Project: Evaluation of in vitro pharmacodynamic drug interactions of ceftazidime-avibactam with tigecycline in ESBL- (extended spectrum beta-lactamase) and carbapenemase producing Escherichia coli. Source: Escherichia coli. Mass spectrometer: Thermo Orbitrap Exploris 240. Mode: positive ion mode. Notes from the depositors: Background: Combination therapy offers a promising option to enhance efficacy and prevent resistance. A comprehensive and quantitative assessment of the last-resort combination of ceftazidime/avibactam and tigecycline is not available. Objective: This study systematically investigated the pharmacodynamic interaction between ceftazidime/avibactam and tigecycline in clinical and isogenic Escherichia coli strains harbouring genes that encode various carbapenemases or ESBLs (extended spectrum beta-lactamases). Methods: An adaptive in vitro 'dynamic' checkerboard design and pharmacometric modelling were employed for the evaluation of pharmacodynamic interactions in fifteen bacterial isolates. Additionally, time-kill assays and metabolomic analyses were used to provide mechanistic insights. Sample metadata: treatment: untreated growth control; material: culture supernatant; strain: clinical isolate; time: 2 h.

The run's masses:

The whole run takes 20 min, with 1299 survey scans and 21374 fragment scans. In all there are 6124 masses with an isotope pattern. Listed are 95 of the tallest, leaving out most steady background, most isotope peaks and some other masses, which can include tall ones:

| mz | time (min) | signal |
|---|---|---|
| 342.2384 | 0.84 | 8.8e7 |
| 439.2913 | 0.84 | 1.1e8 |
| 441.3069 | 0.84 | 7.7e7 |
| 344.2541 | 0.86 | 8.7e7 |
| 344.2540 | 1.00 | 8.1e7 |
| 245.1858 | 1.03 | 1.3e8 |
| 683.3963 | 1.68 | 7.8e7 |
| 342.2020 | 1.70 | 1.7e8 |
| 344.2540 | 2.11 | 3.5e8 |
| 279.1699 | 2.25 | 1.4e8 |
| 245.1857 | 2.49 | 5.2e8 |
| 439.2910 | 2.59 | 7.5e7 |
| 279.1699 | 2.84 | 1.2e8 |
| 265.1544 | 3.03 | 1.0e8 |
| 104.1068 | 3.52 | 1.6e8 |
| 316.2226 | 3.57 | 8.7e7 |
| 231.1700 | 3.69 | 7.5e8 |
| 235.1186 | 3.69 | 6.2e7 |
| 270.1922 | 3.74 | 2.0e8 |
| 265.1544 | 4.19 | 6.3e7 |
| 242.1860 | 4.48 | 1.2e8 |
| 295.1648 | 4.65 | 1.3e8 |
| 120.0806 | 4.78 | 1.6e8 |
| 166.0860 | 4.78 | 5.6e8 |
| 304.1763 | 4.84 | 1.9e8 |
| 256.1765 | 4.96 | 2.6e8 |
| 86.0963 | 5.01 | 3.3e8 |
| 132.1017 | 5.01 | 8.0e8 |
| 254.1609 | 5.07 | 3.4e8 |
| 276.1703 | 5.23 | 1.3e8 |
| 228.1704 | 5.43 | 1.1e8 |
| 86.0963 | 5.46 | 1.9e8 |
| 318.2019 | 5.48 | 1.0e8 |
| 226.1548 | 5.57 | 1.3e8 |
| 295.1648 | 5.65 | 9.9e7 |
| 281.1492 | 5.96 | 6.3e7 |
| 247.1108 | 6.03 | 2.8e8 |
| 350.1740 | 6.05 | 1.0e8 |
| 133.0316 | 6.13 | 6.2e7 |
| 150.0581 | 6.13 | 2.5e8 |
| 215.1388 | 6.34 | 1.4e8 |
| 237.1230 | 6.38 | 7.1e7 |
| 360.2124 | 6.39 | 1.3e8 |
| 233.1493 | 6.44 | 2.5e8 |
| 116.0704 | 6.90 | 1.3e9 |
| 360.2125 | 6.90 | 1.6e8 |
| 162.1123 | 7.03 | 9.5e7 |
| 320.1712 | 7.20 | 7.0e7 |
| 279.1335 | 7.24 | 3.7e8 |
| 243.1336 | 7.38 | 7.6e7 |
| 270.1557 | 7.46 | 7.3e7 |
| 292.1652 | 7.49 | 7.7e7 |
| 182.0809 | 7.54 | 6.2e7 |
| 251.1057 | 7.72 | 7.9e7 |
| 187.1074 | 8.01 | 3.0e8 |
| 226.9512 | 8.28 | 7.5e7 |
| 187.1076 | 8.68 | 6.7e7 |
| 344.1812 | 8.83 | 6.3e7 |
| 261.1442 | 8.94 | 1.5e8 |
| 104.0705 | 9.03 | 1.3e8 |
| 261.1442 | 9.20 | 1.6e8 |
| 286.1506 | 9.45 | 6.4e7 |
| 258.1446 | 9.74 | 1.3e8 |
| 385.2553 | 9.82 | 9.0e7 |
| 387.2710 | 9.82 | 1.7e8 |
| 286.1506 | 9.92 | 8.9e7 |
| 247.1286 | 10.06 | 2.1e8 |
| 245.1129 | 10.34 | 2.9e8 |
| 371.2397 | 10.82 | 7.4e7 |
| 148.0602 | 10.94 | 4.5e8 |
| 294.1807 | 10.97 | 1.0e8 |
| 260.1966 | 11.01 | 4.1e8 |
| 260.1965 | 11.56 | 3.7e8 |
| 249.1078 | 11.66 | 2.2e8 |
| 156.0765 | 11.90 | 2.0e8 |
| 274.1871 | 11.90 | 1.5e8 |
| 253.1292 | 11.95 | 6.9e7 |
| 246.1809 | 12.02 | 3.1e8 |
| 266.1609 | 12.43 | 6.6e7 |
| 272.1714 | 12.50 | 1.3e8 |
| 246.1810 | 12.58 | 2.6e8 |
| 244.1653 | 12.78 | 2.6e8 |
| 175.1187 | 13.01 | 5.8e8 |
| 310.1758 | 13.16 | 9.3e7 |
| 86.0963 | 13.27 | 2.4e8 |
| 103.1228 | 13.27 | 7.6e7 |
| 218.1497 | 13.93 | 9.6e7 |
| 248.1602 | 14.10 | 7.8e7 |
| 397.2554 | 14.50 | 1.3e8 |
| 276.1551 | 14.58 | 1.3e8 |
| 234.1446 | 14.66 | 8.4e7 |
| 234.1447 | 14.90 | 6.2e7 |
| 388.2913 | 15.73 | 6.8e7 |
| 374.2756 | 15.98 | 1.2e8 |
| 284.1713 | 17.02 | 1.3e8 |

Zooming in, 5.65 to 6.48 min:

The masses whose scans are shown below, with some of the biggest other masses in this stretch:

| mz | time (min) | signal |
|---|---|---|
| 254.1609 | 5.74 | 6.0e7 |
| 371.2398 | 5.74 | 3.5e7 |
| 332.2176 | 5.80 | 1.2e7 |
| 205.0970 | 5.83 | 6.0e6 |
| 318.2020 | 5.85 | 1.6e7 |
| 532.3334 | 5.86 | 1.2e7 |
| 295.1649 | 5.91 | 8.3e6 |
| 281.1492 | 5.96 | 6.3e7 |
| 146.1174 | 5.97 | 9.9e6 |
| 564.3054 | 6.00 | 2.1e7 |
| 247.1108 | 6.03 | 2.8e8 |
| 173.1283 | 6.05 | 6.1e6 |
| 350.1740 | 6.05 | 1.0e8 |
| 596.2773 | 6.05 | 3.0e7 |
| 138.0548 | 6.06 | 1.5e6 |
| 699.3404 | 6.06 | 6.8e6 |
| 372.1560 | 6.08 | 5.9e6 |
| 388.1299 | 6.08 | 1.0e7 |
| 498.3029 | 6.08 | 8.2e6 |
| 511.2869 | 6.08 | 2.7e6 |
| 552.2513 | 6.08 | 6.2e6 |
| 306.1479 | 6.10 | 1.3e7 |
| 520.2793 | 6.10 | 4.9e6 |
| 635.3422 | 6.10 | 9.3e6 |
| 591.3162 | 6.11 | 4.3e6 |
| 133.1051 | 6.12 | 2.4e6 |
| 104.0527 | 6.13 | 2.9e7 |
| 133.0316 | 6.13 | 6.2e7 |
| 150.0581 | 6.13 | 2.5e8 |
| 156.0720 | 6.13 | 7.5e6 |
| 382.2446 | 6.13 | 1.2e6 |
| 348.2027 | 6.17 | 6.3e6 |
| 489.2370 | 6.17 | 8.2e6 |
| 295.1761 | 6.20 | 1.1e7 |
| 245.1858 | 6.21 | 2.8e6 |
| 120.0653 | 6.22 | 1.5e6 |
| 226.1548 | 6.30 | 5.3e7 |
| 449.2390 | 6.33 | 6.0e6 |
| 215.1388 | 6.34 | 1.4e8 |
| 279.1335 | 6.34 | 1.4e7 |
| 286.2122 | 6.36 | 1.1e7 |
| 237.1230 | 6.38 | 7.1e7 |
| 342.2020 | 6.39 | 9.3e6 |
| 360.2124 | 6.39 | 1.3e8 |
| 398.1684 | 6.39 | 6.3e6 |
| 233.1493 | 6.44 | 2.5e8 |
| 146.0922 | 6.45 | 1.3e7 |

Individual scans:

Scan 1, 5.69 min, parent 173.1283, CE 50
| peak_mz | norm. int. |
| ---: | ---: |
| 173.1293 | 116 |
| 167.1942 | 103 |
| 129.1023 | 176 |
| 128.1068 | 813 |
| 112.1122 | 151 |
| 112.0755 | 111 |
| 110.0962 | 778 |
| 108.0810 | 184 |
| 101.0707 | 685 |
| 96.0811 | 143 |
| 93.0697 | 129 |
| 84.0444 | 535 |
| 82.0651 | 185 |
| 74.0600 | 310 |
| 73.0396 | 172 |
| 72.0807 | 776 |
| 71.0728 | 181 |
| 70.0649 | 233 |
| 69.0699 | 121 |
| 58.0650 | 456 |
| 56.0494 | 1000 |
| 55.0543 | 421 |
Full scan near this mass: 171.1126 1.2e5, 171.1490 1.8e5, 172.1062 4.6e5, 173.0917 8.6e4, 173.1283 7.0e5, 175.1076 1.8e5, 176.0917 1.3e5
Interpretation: The ion is C8H17N2O2+.
Assigned peaks: 55.0543: C4H7+; 56.0494: C3H6N+; 58.0650: C3H8N+; 69.0699: C5H9+; 70.0649: C4H8N+; 72.0807: C4H10N+; 73.0396: C2H5N2O+; 74.0600: C3H8NO+ (C5H9NO lost); 82.0651: C5H8N+ (C3H9NO2 lost); 84.0444: C4H6NO+ (C4H11NO lost); 93.0697: C7H9+; 96.0811: C6H10N+ (C2H7NO2 lost); 101.0707: C4H9N2O+ (C4H8O lost); 108.0810: C7H10N+; 110.0962: C7H12N+ (CH5NO2 lost); 112.0755: C6H10NO+ (C2H7NO lost); 112.1122: C7H14N+ (CH3NO2 lost); 128.1068: C7H14NO+ (CH3NO lost); 129.1023: C6H13N2O+ (C2H4O lost); 173.1293: C8H17N2O2+ (precursor)

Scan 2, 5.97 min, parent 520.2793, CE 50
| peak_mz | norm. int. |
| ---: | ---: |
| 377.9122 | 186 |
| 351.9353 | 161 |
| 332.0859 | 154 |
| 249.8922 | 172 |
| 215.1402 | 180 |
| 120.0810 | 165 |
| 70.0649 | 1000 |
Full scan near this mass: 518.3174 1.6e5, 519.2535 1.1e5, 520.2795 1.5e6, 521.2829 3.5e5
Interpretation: By mass alone: 120.0810 C8H10N+, 70.0649 C4H8N+. No confident formula. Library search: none.

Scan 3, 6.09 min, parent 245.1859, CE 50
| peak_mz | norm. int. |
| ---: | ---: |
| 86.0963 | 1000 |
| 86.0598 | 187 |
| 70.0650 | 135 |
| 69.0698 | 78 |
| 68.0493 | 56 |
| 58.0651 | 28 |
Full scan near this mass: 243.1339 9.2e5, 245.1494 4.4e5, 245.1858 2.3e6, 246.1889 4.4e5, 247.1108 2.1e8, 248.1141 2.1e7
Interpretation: Tentatively H-Leu-Ile-OH, CCC(C)C(NC(=O)C(N)CC(C)C)C(=O)O or a related isomer (C12H24N2O3, [M+H]+).
Assigned peaks: 68.0493: C4H6N+; 69.0698: C5H9+; 70.0650: C4H8N+; 86.0598: C4H8NO+; 86.0963: C5H12N+

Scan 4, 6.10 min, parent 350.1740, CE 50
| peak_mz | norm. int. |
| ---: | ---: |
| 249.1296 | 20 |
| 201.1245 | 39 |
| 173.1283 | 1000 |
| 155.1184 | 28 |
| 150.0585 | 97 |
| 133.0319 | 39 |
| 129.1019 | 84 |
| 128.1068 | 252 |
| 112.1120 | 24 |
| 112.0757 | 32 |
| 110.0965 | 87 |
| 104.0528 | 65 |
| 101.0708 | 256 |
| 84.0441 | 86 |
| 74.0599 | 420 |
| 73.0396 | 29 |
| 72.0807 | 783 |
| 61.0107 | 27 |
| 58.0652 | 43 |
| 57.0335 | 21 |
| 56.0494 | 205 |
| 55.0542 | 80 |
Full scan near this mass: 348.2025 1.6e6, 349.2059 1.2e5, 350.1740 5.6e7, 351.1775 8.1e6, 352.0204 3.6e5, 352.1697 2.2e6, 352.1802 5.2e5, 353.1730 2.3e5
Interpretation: Tentatively Thr-Val-Met, CSCCC(NC(=O)C(NC(=O)C(N)C(C)O)C(C)C)C(=O)O or a related isomer (C14H27N3O5S, [M+H]+). Class: Carboxylic acids and derivatives.
Assigned peaks: 55.0542: C4H7+; 56.0494: C3H6N+; 58.0652: C3H8N+; 72.0807: C4H10N+; 74.0599: C3H8NO+; 84.0441: C4H6NO+; 101.0708: C4H9N2O+; 104.0528: C4H10NS+; 110.0965: C7H12N+; 128.1068: C7H14NO+; 129.1019: C6H13N2O+; 150.0585: C5H12NO2S+; 173.1283: C8H17N2O2+

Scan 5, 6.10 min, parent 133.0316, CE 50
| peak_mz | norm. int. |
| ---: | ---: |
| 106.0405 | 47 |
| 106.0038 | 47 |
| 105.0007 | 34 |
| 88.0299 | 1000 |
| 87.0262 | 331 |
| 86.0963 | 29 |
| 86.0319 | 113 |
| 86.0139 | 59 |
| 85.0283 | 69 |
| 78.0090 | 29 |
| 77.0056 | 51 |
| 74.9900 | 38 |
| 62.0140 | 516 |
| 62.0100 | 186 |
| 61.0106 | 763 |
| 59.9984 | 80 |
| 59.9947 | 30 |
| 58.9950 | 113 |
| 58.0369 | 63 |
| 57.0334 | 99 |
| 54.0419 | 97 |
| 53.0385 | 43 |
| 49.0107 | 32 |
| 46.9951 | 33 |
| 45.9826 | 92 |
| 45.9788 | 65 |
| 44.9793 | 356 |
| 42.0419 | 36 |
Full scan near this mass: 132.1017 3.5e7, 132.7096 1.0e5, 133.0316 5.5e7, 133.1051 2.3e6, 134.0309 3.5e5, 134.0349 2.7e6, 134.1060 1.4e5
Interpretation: Ion formula probably C5H9O2S+.

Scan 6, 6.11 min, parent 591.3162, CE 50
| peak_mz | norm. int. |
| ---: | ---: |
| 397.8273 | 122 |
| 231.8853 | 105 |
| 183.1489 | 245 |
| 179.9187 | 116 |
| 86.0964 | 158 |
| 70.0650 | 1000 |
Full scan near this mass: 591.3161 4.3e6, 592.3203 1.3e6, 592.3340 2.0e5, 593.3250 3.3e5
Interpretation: By mass alone: 86.0964 C5H12N+, 70.0650 C4H8N+. No confident formula. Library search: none.

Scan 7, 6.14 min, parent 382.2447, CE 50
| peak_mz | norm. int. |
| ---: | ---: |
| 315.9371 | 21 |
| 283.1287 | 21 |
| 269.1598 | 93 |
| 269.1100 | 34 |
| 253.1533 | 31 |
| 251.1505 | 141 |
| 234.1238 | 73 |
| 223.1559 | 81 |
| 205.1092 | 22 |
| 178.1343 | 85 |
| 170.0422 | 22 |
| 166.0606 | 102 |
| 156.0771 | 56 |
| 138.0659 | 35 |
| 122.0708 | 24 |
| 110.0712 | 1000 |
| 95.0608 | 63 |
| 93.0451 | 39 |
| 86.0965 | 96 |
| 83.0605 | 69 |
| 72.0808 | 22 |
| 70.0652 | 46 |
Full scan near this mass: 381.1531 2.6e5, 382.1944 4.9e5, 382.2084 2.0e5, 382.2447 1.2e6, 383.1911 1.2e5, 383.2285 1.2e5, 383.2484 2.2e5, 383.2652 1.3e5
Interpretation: Likely formula C18H31N5O4 ([M+H]+, ion C18H32N5O4+). Class: Polypeptides.
Assigned peaks: 70.0652: C4H8N+; 83.0605: C4H7N2+; 86.0965: C5H12N+; 95.0608: C5H7N2+; 110.0712: C5H8N3+; 156.0771: C6H10N3O2+; 166.0606: C7H8N3O2+; 178.1343: C10H16N3+; 223.1559: C11H19N4O+; 234.1238: C12H16N3O2+; 251.1505: C12H19N4O2+; 269.1598: C12H21N4O3+
Ranked candidates for C18H31N5O4 [M+H]+: 15% CC(C)CC(N)C(=O)NC(Cc1cnc[nH]1)C(=O)NC(CC(C)C)C(=O)O; 9% CCC(C)C(NC(=O)C(Cc1cnc[nH]1)NC(=O)C(N)CC(C)C)C(=O)O; 5% CCC(C)C(N)C(=O)NC(Cc1cnc[nH]1)C(=O)NC(CC(C)C)C(=O)O; 4% CCC(C)C(N)C(=O)NC(Cc1cnc[nH]1)C(=O)NC(C(=O)O)C(C)CC; 67% none of these

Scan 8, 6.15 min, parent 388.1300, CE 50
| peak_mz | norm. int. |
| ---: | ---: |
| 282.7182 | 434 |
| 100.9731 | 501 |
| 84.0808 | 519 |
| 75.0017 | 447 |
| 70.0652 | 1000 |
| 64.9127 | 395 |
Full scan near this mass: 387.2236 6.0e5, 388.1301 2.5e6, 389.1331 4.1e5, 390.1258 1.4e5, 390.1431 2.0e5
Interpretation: Elutes with scan 4, and together they fit one molecule, C14H27N3O5S, as [M+H]+ there and [M+K]+ here. Tentatively Thr-Val-Met, CSCCC(NC(=O)C(NC(=O)C(N)C(C)O)C(C)C)C(=O)O or a related isomer (C14H27N3O5S, [M+K]+). Class: Carboxylic acids and derivatives. This ion alone may not settle the call.
Assigned peaks: 70.0652: C4H8N+; 84.0808: C5H10N+

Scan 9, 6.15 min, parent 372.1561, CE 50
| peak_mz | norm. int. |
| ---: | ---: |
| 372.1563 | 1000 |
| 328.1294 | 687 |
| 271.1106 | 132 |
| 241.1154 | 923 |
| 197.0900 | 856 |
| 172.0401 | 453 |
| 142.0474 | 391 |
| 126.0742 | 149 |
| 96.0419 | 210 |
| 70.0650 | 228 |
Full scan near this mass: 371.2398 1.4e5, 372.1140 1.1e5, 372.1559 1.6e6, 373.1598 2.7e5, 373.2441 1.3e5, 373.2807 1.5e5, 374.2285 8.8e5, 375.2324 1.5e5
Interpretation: Appears at about the same time as scan 4, and together they fit one molecule, C14H27N3O5S, as [M+H]+ there and [M+Na]+ here. Tentatively Thr-Val-Met, CSCCC(NC(=O)C(NC(=O)C(N)C(C)O)C(C)C)C(=O)O or a related isomer (C14H27N3O5S, [M+Na]+).
Assigned peaks: 70.0650: C4H8N+; 96.0419: C3H7NNaO+; 142.0474: C4H9NNaO3+; 197.0900: C7H14N2NaO3+; 241.1154: C9H18N2NaO4+; 271.1106: C12H19N2O3S+; 328.1294: C12H23N3NaO4S+ (C2H4O lost); 372.1563: C14H27N3NaO5S+ (precursor)

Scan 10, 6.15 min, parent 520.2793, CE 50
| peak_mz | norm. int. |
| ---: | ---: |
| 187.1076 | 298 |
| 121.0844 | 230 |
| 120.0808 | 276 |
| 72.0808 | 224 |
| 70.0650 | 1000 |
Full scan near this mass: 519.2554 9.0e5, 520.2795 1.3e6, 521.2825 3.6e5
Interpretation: By mass alone: 120.0808 C8H10N+, 72.0808 C4H10N+, 70.0650 C4H8N+. Ranked ion formulas (unconfirmed): C30H38N3O5+ 0.12. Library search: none.

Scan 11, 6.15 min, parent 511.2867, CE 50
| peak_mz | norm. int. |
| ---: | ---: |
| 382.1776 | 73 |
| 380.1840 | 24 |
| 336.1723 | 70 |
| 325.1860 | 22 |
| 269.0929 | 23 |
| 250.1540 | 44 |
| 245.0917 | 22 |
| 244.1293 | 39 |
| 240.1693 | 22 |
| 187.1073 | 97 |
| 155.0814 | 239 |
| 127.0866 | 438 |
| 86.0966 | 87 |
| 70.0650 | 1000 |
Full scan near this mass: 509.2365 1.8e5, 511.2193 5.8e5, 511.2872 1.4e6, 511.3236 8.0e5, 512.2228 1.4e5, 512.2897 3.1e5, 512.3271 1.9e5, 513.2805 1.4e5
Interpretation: Ion formula probably C23H39N6O7+.
Assigned peaks: 70.0650: C4H8N+; 86.0966: C5H12N+; 127.0866: C6H11N2O+; 155.0814: C7H11N2O2+; 187.1073: C8H15N2O3+; 250.1540: C13H20N3O2+
Ranked candidates for C23H38N6O7 [M+H]+: 10% CC(C)CC(NC(=O)C1CCCN1C(=O)CN)C(=O)NCC(=O)N1CCCC1C(=O)NC(C)C(=O)O (in silico); 90% none of these

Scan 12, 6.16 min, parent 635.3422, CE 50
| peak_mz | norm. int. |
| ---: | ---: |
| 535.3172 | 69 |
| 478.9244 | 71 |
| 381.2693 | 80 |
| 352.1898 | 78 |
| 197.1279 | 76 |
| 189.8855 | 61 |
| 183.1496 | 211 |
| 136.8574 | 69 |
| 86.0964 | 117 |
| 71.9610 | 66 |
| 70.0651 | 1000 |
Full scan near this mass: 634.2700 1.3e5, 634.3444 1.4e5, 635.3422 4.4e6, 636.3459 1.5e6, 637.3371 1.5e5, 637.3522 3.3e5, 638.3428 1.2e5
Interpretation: By mass alone: 86.0964 C5H12N+, 70.0651 C4H8N+. No confident formula. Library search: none.

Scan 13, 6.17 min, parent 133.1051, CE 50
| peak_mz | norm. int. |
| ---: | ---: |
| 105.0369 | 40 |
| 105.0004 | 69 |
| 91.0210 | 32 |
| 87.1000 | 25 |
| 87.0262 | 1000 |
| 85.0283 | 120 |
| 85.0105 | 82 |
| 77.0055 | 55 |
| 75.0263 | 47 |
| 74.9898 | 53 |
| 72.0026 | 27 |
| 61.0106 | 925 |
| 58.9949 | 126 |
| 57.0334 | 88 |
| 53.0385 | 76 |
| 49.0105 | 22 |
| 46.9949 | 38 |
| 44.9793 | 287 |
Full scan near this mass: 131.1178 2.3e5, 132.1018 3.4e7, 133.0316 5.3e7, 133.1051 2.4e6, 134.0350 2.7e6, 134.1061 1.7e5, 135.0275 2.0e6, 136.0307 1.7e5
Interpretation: The ion is C6H14NO2+. The selected precursor is its M+1 isotope peak. The spectrum may be mixed.

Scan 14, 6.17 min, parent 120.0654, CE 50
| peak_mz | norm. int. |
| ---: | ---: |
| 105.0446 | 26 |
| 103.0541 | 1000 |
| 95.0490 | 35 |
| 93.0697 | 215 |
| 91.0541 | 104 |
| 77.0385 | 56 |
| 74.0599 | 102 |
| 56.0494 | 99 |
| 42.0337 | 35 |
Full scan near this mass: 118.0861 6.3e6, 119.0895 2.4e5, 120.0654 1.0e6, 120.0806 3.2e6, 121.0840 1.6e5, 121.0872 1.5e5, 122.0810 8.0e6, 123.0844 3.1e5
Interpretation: The ion is C4H10NO3+. The spectrum may be mixed.

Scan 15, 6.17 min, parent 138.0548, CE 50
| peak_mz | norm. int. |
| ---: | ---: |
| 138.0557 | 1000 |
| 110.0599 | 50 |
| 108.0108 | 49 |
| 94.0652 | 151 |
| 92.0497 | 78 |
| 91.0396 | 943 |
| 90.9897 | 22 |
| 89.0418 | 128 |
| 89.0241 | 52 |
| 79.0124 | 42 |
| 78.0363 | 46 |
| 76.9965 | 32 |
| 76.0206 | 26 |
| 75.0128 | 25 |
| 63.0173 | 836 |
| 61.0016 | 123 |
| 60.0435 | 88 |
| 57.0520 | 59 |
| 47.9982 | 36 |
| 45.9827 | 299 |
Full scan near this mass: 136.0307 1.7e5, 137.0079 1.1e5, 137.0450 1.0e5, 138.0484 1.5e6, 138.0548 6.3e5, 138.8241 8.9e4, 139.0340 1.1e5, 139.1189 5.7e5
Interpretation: The ion is C7H8NO2+. Some main peaks are unassigned, so the spectrum may be mixed. The spectrum may be mixed.

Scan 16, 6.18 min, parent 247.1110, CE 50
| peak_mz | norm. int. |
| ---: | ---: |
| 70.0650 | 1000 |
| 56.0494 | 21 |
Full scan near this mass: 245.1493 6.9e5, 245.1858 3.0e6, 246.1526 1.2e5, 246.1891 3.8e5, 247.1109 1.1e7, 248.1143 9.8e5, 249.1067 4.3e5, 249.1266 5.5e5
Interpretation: Likely Methionylproline, CSCCC(N)C(=O)N1CCCC1C(=O)O or a close isomer (C10H18N2O3S, [M+H]+).
Assigned peaks: 70.0650: C4H8N+

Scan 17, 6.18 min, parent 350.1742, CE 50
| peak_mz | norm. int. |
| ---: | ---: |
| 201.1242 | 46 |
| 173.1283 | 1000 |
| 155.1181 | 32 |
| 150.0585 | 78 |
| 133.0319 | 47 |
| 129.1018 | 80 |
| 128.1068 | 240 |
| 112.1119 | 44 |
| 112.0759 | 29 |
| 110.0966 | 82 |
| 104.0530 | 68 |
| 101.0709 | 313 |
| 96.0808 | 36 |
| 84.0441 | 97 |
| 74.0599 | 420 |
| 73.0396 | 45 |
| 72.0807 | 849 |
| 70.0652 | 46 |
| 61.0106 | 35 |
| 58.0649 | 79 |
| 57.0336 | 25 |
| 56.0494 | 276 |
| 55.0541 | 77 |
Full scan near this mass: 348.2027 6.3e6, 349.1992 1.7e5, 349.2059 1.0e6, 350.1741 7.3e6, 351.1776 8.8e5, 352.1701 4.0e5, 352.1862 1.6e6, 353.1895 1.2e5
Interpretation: Tentatively Thr-Val-Met, CSCCC(NC(=O)C(NC(=O)C(N)C(C)O)C(C)C)C(=O)O or a related isomer (C14H27N3O5S, [M+H]+). Class: Carboxylic acids and derivatives.
Assigned peaks: 55.0541: C4H7+; 56.0494: C3H6N+; 58.0649: C3H8N+; 70.0652: C4H8N+; 72.0807: C4H10N+; 73.0396: C2H5N2O+; 74.0599: C3H8NO+; 84.0441: C4H6NO+; 101.0709: C4H9N2O+; 104.0530: C4H10NS+; 110.0966: C7H12N+; 112.1119: C7H14N+; 128.1068: C7H14NO+; 129.1018: C6H13N2O+; 133.0319: C5H9O2S+; 150.0585: C5H12NO2S+; 173.1283: C8H17N2O2+; 201.1242: C9H17N2O3+

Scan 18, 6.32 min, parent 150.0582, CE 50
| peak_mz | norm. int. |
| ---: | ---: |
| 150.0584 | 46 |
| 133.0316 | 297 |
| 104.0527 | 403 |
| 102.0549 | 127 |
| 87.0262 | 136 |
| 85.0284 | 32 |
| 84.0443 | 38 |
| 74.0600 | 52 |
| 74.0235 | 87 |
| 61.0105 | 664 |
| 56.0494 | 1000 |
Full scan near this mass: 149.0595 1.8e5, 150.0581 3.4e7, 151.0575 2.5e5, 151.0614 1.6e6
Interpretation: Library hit: Methionine; C5H11NO2S; [M+H]+; CSCCC(N)C(=O)O. Belongs to Organic acids and derivatives > Carboxylic acids and derivatives.
Assigned peaks: 56.0494: C3H6N+ (C2H6O2S lost); 61.0105: C2H5S+ (C3H7NO2 lost); 74.0235: C2H4NO2+ (C3H8S lost); 74.0600: C3H8NO+ (C2H4OS lost); 84.0443: C4H6NO+; 85.0284: C4H5O2+; 87.0262: C4H7S+ (CH5NO2 lost); 102.0549: C4H8NO2+ (CH4S lost); 104.0527: C4H10NS+ (CH2O2 lost); 133.0316: C5H9O2S+ (NH3 lost); 150.0584: C5H12NO2S+ (precursor)

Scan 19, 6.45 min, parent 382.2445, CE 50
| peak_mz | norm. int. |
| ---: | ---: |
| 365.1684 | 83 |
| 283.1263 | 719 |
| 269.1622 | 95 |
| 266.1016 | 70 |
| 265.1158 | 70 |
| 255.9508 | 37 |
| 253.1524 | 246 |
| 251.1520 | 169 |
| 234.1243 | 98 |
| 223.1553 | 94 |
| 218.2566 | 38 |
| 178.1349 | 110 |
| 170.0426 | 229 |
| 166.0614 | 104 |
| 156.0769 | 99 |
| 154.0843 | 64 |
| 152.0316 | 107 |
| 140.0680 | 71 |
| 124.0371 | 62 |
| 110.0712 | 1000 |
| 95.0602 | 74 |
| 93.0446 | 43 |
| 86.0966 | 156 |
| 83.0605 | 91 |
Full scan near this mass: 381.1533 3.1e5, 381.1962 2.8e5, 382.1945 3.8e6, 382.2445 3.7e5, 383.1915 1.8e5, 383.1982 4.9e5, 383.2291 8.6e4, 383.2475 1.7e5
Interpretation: By mass alone: 156.0769 C6H10N3O2+, 110.0712 C5H8N3+, 95.0602 C5H7N2+, 86.0966 C5H12N+, 83.0605 C4H7N2+. No confident formula. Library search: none. The spectrum may be mixed.

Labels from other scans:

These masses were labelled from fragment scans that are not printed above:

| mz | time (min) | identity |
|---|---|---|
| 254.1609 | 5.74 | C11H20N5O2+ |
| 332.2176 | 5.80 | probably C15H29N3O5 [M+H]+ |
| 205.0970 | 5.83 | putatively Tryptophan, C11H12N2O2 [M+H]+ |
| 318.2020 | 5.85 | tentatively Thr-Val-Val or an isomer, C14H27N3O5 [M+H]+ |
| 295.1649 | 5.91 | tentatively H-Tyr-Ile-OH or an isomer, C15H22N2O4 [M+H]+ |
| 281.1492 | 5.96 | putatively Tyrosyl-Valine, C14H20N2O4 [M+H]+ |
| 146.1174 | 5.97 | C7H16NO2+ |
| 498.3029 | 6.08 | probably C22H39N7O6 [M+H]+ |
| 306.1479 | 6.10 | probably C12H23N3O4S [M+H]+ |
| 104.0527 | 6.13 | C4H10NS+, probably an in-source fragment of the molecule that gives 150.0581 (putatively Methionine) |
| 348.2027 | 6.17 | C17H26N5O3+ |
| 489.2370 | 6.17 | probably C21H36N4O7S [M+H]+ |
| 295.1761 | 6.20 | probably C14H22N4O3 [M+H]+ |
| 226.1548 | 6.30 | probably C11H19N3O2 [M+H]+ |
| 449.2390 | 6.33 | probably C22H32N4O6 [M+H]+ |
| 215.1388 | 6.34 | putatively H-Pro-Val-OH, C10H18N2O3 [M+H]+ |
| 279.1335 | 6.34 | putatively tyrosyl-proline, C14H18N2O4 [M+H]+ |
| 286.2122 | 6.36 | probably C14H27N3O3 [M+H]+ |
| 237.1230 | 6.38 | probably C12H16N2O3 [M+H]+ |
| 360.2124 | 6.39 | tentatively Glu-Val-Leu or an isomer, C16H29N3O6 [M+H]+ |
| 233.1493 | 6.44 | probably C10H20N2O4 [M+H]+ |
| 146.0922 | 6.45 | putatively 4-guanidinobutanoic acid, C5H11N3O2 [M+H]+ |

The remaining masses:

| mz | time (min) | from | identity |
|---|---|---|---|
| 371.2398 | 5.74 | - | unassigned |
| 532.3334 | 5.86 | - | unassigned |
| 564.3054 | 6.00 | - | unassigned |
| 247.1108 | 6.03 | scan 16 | likely Methionylproline or an isomer, C10H18N2O3S [M+H]+ |
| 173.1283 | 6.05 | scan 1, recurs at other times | C8H17N2O2+ (perhaps background, or a peak's tail) |
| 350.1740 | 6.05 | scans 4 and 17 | tentatively Thr-Val-Met or an isomer, C14H27N3O5S [M+H]+ |
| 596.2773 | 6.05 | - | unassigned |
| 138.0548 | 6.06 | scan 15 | probably C7H8NO2+ (the spectrum may be mixed) |
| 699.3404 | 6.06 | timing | probably [2M+H]+ of the molecule that gives 350.1740 (tentatively Thr-Val-Met or an isomer) |
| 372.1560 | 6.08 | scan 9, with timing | probably [M+Na]+ of the molecule that gives 350.1740 (tentatively Thr-Val-Met or an isomer) |
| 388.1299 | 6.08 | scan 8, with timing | probably [M+K]+ of the molecule that gives 350.1740 (tentatively Thr-Val-Met or an isomer) |
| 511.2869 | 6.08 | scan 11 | tentatively C23H39N6O7+ |
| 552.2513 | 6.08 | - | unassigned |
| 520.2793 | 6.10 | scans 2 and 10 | unassigned |
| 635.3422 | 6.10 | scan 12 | unassigned |
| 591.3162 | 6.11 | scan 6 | unassigned |
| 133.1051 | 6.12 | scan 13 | perhaps an isotope peak of C6H14NO2+ |
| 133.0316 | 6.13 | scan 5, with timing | probably [M+H-NH3]+ of the molecule that gives 150.0581 (putatively Methionine) |
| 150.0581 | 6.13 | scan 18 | putatively Methionine, C5H11NO2S [M+H]+ |
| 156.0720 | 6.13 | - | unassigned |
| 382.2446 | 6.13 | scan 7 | probably C18H31N5O4 [M+H]+ |
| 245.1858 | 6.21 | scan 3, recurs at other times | tentatively H-Leu-Ile-OH or an isomer, C12H24N2O3 [M+H]+ (perhaps background, or a peak's tail) |
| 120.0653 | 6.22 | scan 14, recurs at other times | probably C4H10NO3+ (the spectrum may be mixed) (perhaps background, or a peak's tail) |
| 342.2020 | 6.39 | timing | probably [M+H-H2O]+ of the molecule that gives 360.2124 (tentatively Glu-Val-Leu or an isomer) |
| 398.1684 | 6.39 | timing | probably [M+K]+ of the molecule that gives 360.2124 (tentatively Glu-Val-Leu or an isomer) |

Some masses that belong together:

- At 6.05 min, 4 masses probably come from one molecule, tentatively Thr-Val-Met or an isomer (C14H27N3O5S): 350.1740 [M+H]+, 372.1560 [M+Na]+, 388.1299 [M+K]+ and 699.3404 [2M+H]+.
- At 6.13 min, 3 masses probably come from one molecule, putatively Methionine (C5H11NO2S): 150.0581 [M+H]+, 133.0316 [M+H-NH3]+ and 104.0527 fragment.
- At 6.39 min, 3 masses probably come from one molecule, tentatively Glu-Val-Leu or an isomer (C16H29N3O6): 360.2124 [M+H]+, 398.1684 [M+K]+ and 342.2020 [M+H-H2O]+.